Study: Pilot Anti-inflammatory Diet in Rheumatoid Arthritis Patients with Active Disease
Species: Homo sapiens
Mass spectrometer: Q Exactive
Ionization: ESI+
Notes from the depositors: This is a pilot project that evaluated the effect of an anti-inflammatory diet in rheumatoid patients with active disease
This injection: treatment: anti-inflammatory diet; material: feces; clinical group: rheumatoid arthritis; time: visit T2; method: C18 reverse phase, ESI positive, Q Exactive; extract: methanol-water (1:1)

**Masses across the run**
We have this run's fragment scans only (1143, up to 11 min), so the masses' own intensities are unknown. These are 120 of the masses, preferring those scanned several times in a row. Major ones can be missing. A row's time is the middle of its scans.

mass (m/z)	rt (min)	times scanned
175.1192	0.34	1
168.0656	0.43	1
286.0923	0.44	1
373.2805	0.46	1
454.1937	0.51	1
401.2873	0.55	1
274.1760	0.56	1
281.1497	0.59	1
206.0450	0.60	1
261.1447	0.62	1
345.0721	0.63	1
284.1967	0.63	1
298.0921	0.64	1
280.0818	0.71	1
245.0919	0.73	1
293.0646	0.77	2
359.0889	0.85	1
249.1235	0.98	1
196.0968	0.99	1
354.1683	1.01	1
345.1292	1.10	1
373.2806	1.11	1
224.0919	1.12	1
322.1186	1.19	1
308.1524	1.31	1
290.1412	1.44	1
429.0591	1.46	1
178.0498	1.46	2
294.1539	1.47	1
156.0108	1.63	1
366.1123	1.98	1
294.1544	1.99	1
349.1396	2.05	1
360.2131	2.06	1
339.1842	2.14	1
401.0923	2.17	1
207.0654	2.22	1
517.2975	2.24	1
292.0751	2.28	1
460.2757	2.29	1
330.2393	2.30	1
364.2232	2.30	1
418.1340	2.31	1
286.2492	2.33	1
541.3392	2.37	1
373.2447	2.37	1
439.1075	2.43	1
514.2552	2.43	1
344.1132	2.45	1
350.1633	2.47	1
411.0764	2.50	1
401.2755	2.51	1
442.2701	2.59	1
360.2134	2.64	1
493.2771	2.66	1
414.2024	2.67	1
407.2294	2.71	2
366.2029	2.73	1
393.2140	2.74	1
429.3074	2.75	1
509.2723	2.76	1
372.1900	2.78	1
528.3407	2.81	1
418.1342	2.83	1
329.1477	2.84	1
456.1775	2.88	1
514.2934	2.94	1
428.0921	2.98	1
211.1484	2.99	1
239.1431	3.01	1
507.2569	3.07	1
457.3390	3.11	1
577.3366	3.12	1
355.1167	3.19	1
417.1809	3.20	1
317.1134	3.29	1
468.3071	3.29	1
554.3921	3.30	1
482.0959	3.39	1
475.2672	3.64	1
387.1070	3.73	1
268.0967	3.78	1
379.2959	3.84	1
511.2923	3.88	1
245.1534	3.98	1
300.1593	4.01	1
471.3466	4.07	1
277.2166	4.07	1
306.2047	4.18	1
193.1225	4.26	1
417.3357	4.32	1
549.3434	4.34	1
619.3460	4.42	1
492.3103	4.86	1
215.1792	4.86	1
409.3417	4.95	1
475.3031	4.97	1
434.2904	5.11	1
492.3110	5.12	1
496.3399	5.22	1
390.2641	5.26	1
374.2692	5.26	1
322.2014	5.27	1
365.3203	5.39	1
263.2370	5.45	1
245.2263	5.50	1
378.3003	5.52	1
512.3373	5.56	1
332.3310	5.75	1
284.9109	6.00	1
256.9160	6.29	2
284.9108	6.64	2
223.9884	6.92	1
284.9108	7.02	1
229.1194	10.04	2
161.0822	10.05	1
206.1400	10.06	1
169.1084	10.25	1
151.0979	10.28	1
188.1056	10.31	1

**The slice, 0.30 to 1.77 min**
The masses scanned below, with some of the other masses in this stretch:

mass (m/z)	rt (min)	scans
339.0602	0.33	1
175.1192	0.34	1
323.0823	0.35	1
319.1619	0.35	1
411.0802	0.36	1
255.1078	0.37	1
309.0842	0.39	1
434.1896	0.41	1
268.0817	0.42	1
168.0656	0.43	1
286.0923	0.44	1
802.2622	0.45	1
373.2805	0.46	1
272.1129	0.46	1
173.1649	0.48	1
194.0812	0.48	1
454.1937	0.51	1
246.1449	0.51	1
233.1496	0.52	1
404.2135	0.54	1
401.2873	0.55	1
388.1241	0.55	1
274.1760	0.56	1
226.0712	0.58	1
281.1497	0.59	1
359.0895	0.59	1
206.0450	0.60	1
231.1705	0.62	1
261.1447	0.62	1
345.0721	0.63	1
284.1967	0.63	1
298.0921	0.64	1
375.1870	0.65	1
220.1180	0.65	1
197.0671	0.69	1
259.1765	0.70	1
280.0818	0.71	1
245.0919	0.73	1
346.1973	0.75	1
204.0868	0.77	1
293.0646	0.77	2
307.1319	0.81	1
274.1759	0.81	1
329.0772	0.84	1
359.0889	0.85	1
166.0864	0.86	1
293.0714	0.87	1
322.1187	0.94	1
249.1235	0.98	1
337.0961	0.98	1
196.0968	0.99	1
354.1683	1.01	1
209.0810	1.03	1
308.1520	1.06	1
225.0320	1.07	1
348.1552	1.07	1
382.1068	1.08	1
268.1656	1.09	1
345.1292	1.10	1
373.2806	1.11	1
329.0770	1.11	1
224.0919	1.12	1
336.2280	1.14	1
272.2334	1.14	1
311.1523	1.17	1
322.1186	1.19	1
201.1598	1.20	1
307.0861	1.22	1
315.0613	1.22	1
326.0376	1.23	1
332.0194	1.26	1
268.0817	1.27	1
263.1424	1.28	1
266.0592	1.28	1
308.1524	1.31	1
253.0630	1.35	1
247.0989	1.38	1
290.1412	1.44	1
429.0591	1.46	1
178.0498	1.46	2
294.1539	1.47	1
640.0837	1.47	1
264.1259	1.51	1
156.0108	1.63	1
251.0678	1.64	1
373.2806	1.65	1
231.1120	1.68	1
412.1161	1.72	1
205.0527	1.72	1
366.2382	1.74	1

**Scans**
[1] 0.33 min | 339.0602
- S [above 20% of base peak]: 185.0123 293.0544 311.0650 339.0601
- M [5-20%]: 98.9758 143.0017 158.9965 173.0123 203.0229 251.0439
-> Likely metal adduct ion.

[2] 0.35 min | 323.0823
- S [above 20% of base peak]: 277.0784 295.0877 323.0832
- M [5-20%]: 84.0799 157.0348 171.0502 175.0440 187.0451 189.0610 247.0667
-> Losses from the precursor: CO to 295.0877, CH2O2 to 277.0784.

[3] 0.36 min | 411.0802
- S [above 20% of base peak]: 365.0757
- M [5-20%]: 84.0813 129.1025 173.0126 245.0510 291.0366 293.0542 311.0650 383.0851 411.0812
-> Losses from the precursor: CO to 383.0851, CH2O2 to 365.0757. Fragments with one fitting formula: 129.1025 C6H13N2O+, 84.0813 C5H10N+.

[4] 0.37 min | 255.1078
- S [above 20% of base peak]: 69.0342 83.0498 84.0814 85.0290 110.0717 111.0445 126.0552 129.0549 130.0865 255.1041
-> Fragments with one fitting formula: 130.0865 C6H12NO2+, 126.0552 C6H8NO2+, 110.0717 C5H8N3+, 84.0814 C5H10N+.

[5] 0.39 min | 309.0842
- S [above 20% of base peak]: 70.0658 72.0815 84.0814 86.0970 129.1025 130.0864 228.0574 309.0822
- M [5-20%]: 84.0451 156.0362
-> Fragments with one fitting formula: 130.0864 C6H12NO2+, 129.1025 C6H13N2O+, 86.0970 C5H12N+, 84.0814 C5H10N+, 84.0451 C4H6NO+, 70.0658 C4H8N+.

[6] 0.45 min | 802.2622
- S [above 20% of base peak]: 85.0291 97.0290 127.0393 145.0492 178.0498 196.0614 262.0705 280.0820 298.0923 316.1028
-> Fragments with one fitting formula: 127.0393 C6H7O3+, 97.0290 C5H5O2+, 85.0291 C4H5O2+.

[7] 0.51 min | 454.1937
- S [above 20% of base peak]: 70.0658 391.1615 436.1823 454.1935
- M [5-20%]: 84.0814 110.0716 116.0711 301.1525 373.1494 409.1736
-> Best ion formula, uncertain: C19H28N5O8+.
Peak formulas, by exact mass: 70.0658 = C4H8N+; 84.0814 = C5H10N+; 110.0716 = C5H8N3+; 116.0711 = C5H10NO2+; 301.1525 = C14H23NO6+•; 373.1494 = C15H23N3O8+•; 391.1615 = C18H23N4O6+ loss of CH5NO2; 409.1736 = C18H25N4O7+ loss of CH3NO; 436.1823 = C19H26N5O7+ loss of H2O; 454.1935 = precursor

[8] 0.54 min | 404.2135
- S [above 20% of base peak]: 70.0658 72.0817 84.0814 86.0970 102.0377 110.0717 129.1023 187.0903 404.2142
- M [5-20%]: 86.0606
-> Fragments with one fitting formula: 129.1023 C6H13N2O+, 110.0717 C5H8N3+, 86.0970 C5H12N+, 86.0606 C4H8NO+, 84.0814 C5H10N+, 70.0658 C4H8N+.

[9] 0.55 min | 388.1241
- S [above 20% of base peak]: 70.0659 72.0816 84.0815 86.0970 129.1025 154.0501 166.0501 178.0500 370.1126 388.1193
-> Best ion formula, uncertain: C16H22NO10+.
Peak formulas, by exact mass: 70.0659 = C4H8N+; 72.0816 = C4H10N+; 84.0815 = C5H10N+; 86.0970 = C5H12N+; 154.0501 = C7H8NO3+; 166.0501 = C8H8NO3+; 178.0500 = C9H8NO3+; 370.1126 = C16H20NO9+ loss of H2O

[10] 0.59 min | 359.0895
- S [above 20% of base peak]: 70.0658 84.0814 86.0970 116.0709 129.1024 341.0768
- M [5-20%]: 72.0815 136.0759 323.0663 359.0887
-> Best ion formula, uncertain: C14H19N2O7S+. A better scan would help confirm this.
Peak formulas, by exact mass: 70.0658 = C4H8N+; 72.0815 = C4H10N+; 84.0814 = C5H10N+; 86.0970 = C5H12N+; 116.0709 = C5H10NO2+; 129.1024 = C6H13N2O+; 136.0759 = C8H10NO+; 359.0887 = precursor
Possible structures for C14H18N2O7S [M+H]+ (probability): NC(Cc1ccc(OS(=O)(=O)O)cc1)C(=O)N1CCCC1C(=O)O (in silico) 13%; not listed 87%

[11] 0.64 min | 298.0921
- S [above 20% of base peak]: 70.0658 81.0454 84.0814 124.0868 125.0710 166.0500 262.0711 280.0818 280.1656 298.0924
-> Best ion formula, uncertain: C13H16NO7+. Another ion of the same compound would help confirm this.
Peak formulas, by exact mass: 70.0658 = C4H8N+; 84.0814 = C5H10N+; 166.0500 = C8H8NO3+ loss of C5H8O4; 262.0711 = C13H12NO5+ loss of 2 H2O; 280.0818 = C13H14NO6+ loss of H2O; 298.0924 = precursor

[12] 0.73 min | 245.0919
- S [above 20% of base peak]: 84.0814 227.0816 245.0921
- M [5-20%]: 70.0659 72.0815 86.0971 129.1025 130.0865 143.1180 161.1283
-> Best ion formula, uncertain: C13H13N2O3+.

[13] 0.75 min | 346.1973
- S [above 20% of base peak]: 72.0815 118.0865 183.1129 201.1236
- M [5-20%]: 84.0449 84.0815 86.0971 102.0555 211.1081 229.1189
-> Tentatively Glu-Val-Val, CC(C)C(NC(=O)C(NC(=O)C(N)CCC(=O)O)C(C)C)C(=O)O or a related isomer (C15H27N3O6, [M+H]+).
Peak formulas, by exact mass: 72.0815 = C4H10N+; 84.0449 = C4H6NO+; 84.0815 = C5H10N+; 86.0971 = C5H12N+; 102.0555 = C4H8NO2+; 118.0865 = C5H12NO2+; 183.1129 = C9H15N2O2+ loss of C6H13NO4; 201.1236 = C9H17N2O3+ loss of C6H11NO3; 211.1081 = C10H15N2O3+ loss of C5H13NO3; 229.1189 = C10H17N2O4+ loss of C5H11NO2

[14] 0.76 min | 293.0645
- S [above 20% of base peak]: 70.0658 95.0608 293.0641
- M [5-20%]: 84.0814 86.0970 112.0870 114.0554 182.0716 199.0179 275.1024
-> Fragments with one fitting formula: 114.0554 C5H8NO2+, 112.0870 C5H10N3+, 95.0608 C5H7N2+, 86.0970 C5H12N+, 84.0814 C5H10N+, 70.0658 C4H8N+.

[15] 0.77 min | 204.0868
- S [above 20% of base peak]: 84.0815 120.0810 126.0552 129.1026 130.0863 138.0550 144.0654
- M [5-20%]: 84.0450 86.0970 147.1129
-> Tentatively N-acetylglucosamine, CC(=O)NC1C(O)OC(CO)C(O)C1O (C8H15NO6, [M+H-H2O]+).
Peak formulas, by exact mass: 84.0450 = C4H6NO+ loss of C4H8O4; 84.0815 = C5H10N+ loss of C3H4O5; 86.0970 = C5H12N+ loss of C3H2O5; 126.0552 = C6H8NO2+ loss of C2H6O3; 130.0863 = C6H12NO2+ loss of C2H2O3; 138.0550 = C7H8NO2+; 144.0654 = C6H10NO3+ loss of C2H4O2
Possible structures (probability): N-acetylglucosamine, CC(=O)NC1C(O)OC(CO)C(O)C1O as [M+H-H2O]+ 66%; CC(=O)NC1C2OCC(O2)C(O)C1O as [M+H]+ 11%; N-Acetyl-D-Mannosamine, CC(=O)NC(C=O)C(O)C(O)C(O)CO as [M+H-H2O]+ 5%; 2-Acetamidoglucal, CC(=O)NC1=COC(CO)C(O)C1O as [M+H]+ 5%; not listed 13%

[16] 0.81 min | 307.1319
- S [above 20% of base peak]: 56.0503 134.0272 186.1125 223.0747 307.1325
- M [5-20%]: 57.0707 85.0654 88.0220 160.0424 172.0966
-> Likely CCCCC(=O)NC(CCSCC(N)C(=O)O)C(=O)O or a close isomer (C12H22N2O5S, [M+H]+).
Peak formulas, by exact mass: 56.0503 = C3H6N+; 57.0707 = C4H9+; 85.0654 = C5H9O+; 88.0220 = C3H6NS+; 134.0272 = C4H8NO2S+ loss of C8H15NO3; 160.0424 = C6H10NO2S+ loss of C6H13NO3; 172.0966 = C8H14NO3+ loss of C4H9NO2S; 186.1125 = C9H16NO3+ loss of C3H7NO2S; 223.0747 = C7H15N2O4S+ loss of C5H8O; 307.1325 = precursor
Possible structures for C12H22N2O5S [M+H]+ (probability): CCCCC(=O)NC(CCSCC(N)C(=O)O)C(=O)O 30%; not listed 70%

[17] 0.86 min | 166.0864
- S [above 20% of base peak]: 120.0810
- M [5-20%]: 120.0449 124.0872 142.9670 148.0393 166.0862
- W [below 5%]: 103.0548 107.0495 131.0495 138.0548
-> The ion is C9H12NO2+.
Peak formulas, by exact mass: 120.0449 = C7H6NO+ loss of C2H6O; 120.0810 = C8H10N+ loss of CH2O2; 131.0495 = C9H7O+ loss of H2O + NH3; 166.0862 = precursor

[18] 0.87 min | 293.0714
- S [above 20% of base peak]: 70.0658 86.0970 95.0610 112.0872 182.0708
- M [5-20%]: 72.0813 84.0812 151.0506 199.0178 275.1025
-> Fragments with one fitting formula: 112.0872 C5H10N3+, 95.0610 C5H7N2+, 86.0970 C5H12N+, 84.0812 C5H10N+, 72.0813 C4H10N+, 70.0658 C4H8N+.

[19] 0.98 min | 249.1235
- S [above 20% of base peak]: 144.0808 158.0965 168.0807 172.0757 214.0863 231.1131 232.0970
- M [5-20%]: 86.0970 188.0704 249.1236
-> The ion is C13H17N2O3+.
Peak formulas, by exact mass: 86.0970 = C5H12N+ loss of C8H5NO3; 144.0808 = C10H10N+ loss of C3H7NO3; 158.0965 = C11H12N+ loss of C2H5NO3; 168.0807 = C12H10N+; 172.0757 = C11H10NO+ loss of C2H7NO2; 188.0704 = C11H10NO2+ loss of C2H7NO; 214.0863 = C13H12NO2+ loss of H2O + NH3; 231.1131 = C13H15N2O2+ loss of H2O; 232.0970 = C13H14NO3+ loss of NH3; 249.1236 = precursor
Possible structures for C13H16N2O3 [M+H]+ (probability): 2-amino-3-[2-(2-hydroxyethyl)-1H-indol-3-yl]propanoic acid, NC(Cc1c(CCO)[nH]c2ccccc12)C(=O)O 20%; not listed 80%

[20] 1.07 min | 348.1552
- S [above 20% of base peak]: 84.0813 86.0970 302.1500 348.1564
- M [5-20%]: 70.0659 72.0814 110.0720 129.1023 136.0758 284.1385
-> Best ion formula, uncertain: C17H22N3O5+. Another ion of the same compound would help confirm this.
Peak formulas, by exact mass: 70.0659 = C4H8N+; 72.0814 = C4H10N+; 84.0813 = C5H10N+; 86.0970 = C5H12N+; 110.0720 = C5H8N3+; 129.1023 = C6H13N2O+; 136.0758 = C8H10NO+; 302.1500 = C16H20N3O3+ loss of CH2O2; 348.1564 = precursor

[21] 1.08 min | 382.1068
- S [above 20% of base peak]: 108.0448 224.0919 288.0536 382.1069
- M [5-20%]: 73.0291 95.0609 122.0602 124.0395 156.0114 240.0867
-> C16H20N3O6S+; most likely C16H19N3O6S as [M+H]+. No structure assigned. Likely class: Benzene and substituted derivatives.
Peak formulas, by exact mass: 73.0291 = C3H5O2+; 95.0609 = C5H7N2+; 108.0448 = C6H6NO+; 122.0602 = C7H8NO+; 124.0395 = C6H6NO2+; 156.0114 = C6H6NO2S+; 224.0919 = C11H14NO4+ loss of C5H6N2O2S; 240.0867 = C11H14NO5+ loss of C5H6N2OS; 288.0536 = C11H14NO6S+ loss of C5H6N2; 382.1069 = precursor
Possible structures for C16H19N3O6S [M+H]+ (probability): O=S(=O)(Nc1ccccn1)c1ccc(NC2OCC(O)C(O)C2O)cc1 (in silico) 22%; O=S(=O)(Nc1ccccn1)c1ccc(N=CC(O)C(O)C(O)CO)cc1 5%; not listed 73%

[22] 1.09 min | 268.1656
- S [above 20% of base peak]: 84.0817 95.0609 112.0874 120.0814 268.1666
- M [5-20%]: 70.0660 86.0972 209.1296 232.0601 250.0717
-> C13H22N3O3+; most likely C13H21N3O3 as [M+H]+. No structure assigned.
Peak formulas, by exact mass: 70.0660 = C4H8N+ loss of C9H14N2O3; 84.0817 = C5H10N+ loss of C8H12N2O3; 86.0972 = C5H12N+ loss of C8H10N2O3; 95.0609 = C5H7N2+ loss of C8H15NO3; 112.0874 = C5H10N3+ loss of C8H12O3; 120.0814 = C8H10N+ loss of C5H12N2O3; 209.1296 = C11H17N2O2+ loss of C2H5NO; 268.1666 = precursor
Possible structures for C13H21N3O3 [M+H]+ (probability): O=C(O)CCCCCCC(=O)NCCc1cnc[nH]1 (in silico) 12%; His-C7:0, CCCCCCC(=O)NC(Cc1ncc[nH]1)C(=O)O 5%; 2-(heptanoylamino)-3-(1H-imidazol-5-yl)propanoic acid, CCCCCCC(=O)NC(Cc1cnc[nH]1)C(=O)O (in silico) 4%; not listed 79%

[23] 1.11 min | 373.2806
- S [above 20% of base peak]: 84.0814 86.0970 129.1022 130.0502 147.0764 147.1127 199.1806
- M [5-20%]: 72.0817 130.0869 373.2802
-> Formula C18H36N4O4, ion [M+H]+. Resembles isoleucylisoleucyllysine (CCC(C)C(N)C(=O)NC(C(=O)NC(CCCCN)C(=O)O)C(C)CC) but not peak for peak; possibly an isomer.
Peak formulas, by exact mass: 72.0817 = C4H10N+; 84.0814 = C5H10N+; 86.0970 = C5H12N+; 129.1022 = C6H13N2O+; 130.0502 = C5H8NO3+; 130.0869 = C6H12NO2+; 147.1127 = C6H15N2O2+; 199.1806 = C11H23N2O+ loss of C7H14N2O3; 373.2802 = precursor

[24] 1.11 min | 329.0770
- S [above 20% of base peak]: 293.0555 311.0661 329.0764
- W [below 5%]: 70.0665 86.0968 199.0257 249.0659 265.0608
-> C16H13N2O6+; most likely C16H12N2O6 as [M+H]+. No structure assigned.
Peak formulas, by exact mass: 293.0555 = C16H9N2O4+ loss of 2 H2O; 311.0661 = C16H11N2O5+ loss of H2O; 329.0764 = precursor
Possible structures for C16H12N2O6 [M+H]+ (probability): Actinocin, Cc1c2oc3c(C)ccc(C(=O)O)c3nc-2c(C(=O)O)c(N)c1=O 25%; O=C(O)c1cccc(N=CC=Nc2cccc(C(=O)O)c2O)c1O 8%; O=C(O)c1cc(N=CC=Nc2ccc(O)c(C(=O)O)c2)ccc1O 6%; O=C(O)c1ccc(N=CC=Nc2ccc(C(=O)O)c(O)c2)cc1O 4%; not listed 57%

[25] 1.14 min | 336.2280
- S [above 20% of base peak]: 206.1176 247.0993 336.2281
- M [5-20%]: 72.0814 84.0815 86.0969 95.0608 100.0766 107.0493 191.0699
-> C18H30N3O3+; most likely C18H29N3O3 as [M+H]+. No structure assigned.
Peak formulas, by exact mass: 72.0814 = C4H10N+; 84.0815 = C5H10N+; 86.0969 = C5H12N+; 95.0608 = C5H7N2+; 100.0766 = C5H10NO+; 107.0493 = C7H7O+; 191.0699 = C11H11O3+ loss of C7H19N3; 206.1176 = C12H16NO2+ loss of C6H14N2O; 336.2281 = precursor
Possible structures for C18H29N3O3 [M+H]+ (probability): CC(=O)NCCCCNCCCNC(=O)CCc1ccc(O)cc1 (in silico) 20%; CC(=O)NCCCNCCCCNC(=O)CCc1ccc(O)cc1 (in silico) 3%; not listed 77%

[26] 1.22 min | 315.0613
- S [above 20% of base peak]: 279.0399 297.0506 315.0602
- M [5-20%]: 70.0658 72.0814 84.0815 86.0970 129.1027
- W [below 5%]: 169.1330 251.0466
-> C15H11N2O6+; most likely C15H10N2O6 as [M+H]+. No structure assigned.
Peak formulas, by exact mass: 297.0506 = C15H9N2O5+ loss of H2O; 315.0602 = precursor

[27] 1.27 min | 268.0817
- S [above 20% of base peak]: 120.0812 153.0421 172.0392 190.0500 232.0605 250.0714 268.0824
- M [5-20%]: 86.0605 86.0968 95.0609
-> C12H14NO6+; most likely C12H13NO6 as [M+H]+. No structure assigned.
Peak formulas, by exact mass: 86.0605 = C4H8NO+ loss of C8H6O5; 120.0812 = C8H10N+ loss of C4H4O6; 153.0421 = C7H7NO3+•; 172.0392 = C10H6NO2+; 190.0500 = C10H8NO3+ loss of C2H6O3; 232.0605 = C12H10NO4+ loss of 2 H2O; 250.0714 = C12H12NO5+ loss of H2O; 268.0824 = precursor

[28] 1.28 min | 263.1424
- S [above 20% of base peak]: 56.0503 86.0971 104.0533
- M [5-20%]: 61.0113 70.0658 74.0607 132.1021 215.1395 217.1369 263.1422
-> C11H23N2O3S+; most likely C11H22N2O3S as [M+H]+. No structure assigned.
Peak formulas, by exact mass: 56.0503 = C3H6N+; 61.0113 = C2H5S+; 70.0658 = C4H8N+ loss of C7H15NO3S; 74.0607 = C3H8NO+ loss of C8H15NO2S; 86.0971 = C5H12N+ loss of C6H11NO3S; 104.0533 = C4H10NS+ loss of C7H13NO3; 132.1021 = C6H14NO2+ loss of C5H9NOS; 215.1395 = C10H19N2O3+ loss of CH4S; 217.1369 = C10H21N2OS+ loss of CH2O2; 263.1422 = precursor

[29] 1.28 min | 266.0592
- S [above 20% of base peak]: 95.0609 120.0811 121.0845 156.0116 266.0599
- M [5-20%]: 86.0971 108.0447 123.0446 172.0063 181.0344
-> C11H12N3O3S+; most likely C11H11N3O3S as [M+H]+. No structure assigned.
Peak formulas, by exact mass: 95.0609 = C5H7N2+ loss of C6H5NO3S; 108.0447 = C6H6NO+ loss of C5H6N2O2S; 120.0811 = C8H10N+ loss of C3H2N2O3S; 123.0446 = C7H7O2+ loss of C4H5N3OS; 156.0116 = C6H6NO2S+ loss of C5H6N2O; 172.0063 = C6H6NO3S+ loss of C5H6N2; 266.0599 = precursor

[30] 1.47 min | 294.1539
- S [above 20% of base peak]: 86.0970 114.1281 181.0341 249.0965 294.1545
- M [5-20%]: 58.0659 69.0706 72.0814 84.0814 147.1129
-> Losses from the precursor: C2H7N to 249.0965. Fragments with one fitting formula: 147.1129 C6H15N2O2+, 114.1281 C7H16N+, 86.0970 C5H12N+, 84.0814 C5H10N+, 72.0814 C4H10N+, 69.0706 C5H9+.

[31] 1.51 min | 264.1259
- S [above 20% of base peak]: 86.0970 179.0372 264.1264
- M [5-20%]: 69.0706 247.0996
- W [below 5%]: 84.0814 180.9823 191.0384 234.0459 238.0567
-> Didesethyl Chloroquine, C14H18ClN3, [M+H]+, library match (level 2). SMILES CC(CCCN)Nc1ccnc2cc(Cl)ccc12.
Peak formulas, by exact mass: 69.0706 = C5H9+ loss of C9H10ClN3; 84.0814 = C5H10N+ loss of C9H9ClN2; 86.0970 = C5H12N+ (piece *C(C)CCCN); 179.0372 = C9H8ClN2+ (piece *Nc1ccnc2cc(Cl)ccc12); 191.0384 = C10H8ClN2+ loss of C4H11N; 247.0996 = C14H16ClN2+ loss of NH3; 264.1264 = precursor

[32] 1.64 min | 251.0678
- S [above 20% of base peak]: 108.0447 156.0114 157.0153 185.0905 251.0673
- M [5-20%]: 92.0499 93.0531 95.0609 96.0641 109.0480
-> Tentatively Sulfapyridine, Nc1ccc(S(=O)(=O)Nc2ccccn2)cc1 (C11H11N3O2S, [M+H]+). The selected precursor is its M+1 isotope peak.

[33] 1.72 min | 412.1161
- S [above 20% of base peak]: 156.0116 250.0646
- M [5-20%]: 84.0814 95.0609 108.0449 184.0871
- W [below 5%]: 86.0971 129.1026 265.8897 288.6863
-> C17H22N3O7S+; most likely C17H21N3O7S as [M+H]+. No structure assigned.
Peak formulas, by exact mass: 84.0814 = C5H10N+; 95.0609 = C5H7N2+; 108.0449 = C6H6NO+; 129.1026 = C6H13N2O+; 156.0116 = C6H6NO2S+; 184.0871 = C11H10N3+; 250.0646 = C11H12N3O2S+ loss of C6H10O5
Possible structures for C17H21N3O7S [M+H]+ (probability): O=S(=O)(Nc1ccccn1)c1ccc(NC2OC(CO)C(O)C(O)C2O)cc1 25%; Nc1ccc(S(=O)(=O)N(c2ccccn2)C2OC(CO)C(O)C(O)C2O)cc1 (in silico) 5%; not listed 70%

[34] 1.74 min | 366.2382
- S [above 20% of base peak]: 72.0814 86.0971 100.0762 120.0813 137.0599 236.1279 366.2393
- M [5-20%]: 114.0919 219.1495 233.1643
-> C19H32N3O4+; most likely C19H31N3O4 as [M+H]+. No structure assigned.
Peak formulas, by exact mass: 72.0814 = C4H10N+; 86.0971 = C5H12N+; 100.0762 = C5H10NO+; 114.0919 = C6H12NO+; 120.0813 = C8H10N+; 137.0599 = C8H9O2+; 219.1495 = C13H19N2O+ loss of C6H13NO3; 233.1643 = C14H21N2O+ loss of C5H11NO3; 236.1279 = C13H18NO3+ loss of C6H14N2O; 366.2393 = precursor
Possible structures for C19H31N3O4 [M+H]+ (probability): COc1cc(CCC(=O)NCCCNCCCCNC(C)=O)ccc1O (in silico) 13%; COc1cc(CCC(=O)NCCCCNCCCNC(C)=O)ccc1O (in silico) 4%; not listed 83%

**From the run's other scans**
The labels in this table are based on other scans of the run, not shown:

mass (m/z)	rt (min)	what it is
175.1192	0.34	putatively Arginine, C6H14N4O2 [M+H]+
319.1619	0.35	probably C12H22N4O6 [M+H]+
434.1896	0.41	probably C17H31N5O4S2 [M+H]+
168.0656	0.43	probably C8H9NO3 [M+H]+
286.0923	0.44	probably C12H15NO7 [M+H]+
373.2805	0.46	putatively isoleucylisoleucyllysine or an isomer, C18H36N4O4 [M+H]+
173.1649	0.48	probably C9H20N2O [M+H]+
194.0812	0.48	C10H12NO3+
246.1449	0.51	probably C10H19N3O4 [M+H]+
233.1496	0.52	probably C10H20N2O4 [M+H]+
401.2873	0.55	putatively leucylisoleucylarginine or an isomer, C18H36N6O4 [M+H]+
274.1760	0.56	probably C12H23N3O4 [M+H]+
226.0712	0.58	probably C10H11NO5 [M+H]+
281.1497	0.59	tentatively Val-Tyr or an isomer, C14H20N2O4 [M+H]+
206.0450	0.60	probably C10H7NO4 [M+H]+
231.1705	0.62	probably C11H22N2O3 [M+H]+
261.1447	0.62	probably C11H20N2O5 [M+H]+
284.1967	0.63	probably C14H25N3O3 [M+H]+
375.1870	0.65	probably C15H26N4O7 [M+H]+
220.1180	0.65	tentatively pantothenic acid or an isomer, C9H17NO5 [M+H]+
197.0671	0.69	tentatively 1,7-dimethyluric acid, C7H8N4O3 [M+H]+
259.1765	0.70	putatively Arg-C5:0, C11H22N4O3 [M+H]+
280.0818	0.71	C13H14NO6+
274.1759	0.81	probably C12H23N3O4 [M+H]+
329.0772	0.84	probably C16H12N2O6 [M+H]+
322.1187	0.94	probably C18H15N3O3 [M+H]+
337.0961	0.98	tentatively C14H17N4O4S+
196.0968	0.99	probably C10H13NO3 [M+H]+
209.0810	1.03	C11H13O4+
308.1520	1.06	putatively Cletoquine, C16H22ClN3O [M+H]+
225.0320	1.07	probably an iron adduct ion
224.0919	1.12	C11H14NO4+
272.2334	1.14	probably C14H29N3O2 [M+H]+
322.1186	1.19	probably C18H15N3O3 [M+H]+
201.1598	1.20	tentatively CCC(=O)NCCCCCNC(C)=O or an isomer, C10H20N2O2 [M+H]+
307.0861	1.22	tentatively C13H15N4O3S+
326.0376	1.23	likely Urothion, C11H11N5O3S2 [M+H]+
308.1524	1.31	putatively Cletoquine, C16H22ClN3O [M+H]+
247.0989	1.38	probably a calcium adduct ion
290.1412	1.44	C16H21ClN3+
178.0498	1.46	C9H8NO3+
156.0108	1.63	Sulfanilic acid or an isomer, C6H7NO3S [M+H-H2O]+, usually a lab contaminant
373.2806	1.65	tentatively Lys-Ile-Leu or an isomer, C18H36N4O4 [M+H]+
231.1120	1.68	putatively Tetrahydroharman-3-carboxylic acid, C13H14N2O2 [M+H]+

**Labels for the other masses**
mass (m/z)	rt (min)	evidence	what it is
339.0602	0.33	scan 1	probably a metal adduct ion
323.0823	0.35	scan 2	unassigned
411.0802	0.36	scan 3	unassigned
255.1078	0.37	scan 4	unassigned
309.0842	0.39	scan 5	unassigned
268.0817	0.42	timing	probably [M+H-H2O]+ of the molecule that gives 286.0923 (C12H15NO7)
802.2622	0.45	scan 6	unassigned
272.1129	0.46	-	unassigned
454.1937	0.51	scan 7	tentatively C19H28N5O8+
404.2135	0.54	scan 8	unassigned
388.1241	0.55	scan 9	tentatively C16H22NO10+
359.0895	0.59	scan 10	tentatively C14H19N2O7S+
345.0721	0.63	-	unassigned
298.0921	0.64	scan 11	tentatively C13H16NO7+
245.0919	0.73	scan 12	tentatively C13H13N2O3+
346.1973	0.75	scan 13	tentatively Glu-Val-Val or an isomer, C15H27N3O6 [M+H]+
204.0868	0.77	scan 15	tentatively N-acetylglucosamine, C8H15NO6 [M+H-H2O]+
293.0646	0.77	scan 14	unassigned
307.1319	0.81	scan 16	likely CCCCC(=O)NC(CCSCC(N)C(=O)O)C(=O)O or an isomer, C12H22N2O5S [M+H]+
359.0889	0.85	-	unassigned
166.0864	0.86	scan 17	C9H12NO2+
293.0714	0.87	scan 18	unassigned
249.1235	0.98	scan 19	C13H17N2O3+
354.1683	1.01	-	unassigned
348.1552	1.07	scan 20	tentatively C17H22N3O5+
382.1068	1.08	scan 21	probably C16H19N3O6S [M+H]+
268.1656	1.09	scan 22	probably C13H21N3O3 [M+H]+
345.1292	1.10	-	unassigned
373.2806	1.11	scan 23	tentatively isoleucylisoleucyllysine or an isomer, C18H36N4O4 [M+H]+
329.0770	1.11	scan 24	probably C16H12N2O6 [M+H]+
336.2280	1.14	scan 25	probably C18H29N3O3 [M+H]+
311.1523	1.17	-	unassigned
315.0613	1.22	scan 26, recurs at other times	probably C15H10N2O6 [M+H]+ (perhaps background, or a peak's tail)
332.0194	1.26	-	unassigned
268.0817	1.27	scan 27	probably C12H13NO6 [M+H]+
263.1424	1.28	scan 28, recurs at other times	probably C11H22N2O3S [M+H]+ (perhaps background, or a peak's tail)
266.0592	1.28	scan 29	probably C11H11N3O3S [M+H]+
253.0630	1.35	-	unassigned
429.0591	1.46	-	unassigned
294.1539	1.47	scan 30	unassigned
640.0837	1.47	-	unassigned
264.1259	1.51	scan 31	putatively Didesethyl Chloroquine, C14H18ClN3 [M+H]+
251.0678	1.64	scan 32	perhaps an isotope peak of C11H12N3O2S+
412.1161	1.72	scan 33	probably C17H21N3O7S [M+H]+
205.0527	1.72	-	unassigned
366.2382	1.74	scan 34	probably C19H31N3O4 [M+H]+

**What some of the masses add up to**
- At 0.44 min, 2 masses probably come from one molecule, C12H15NO7: 286.0923 [M+H]+ and 268.0817 [M+H-H2O]+.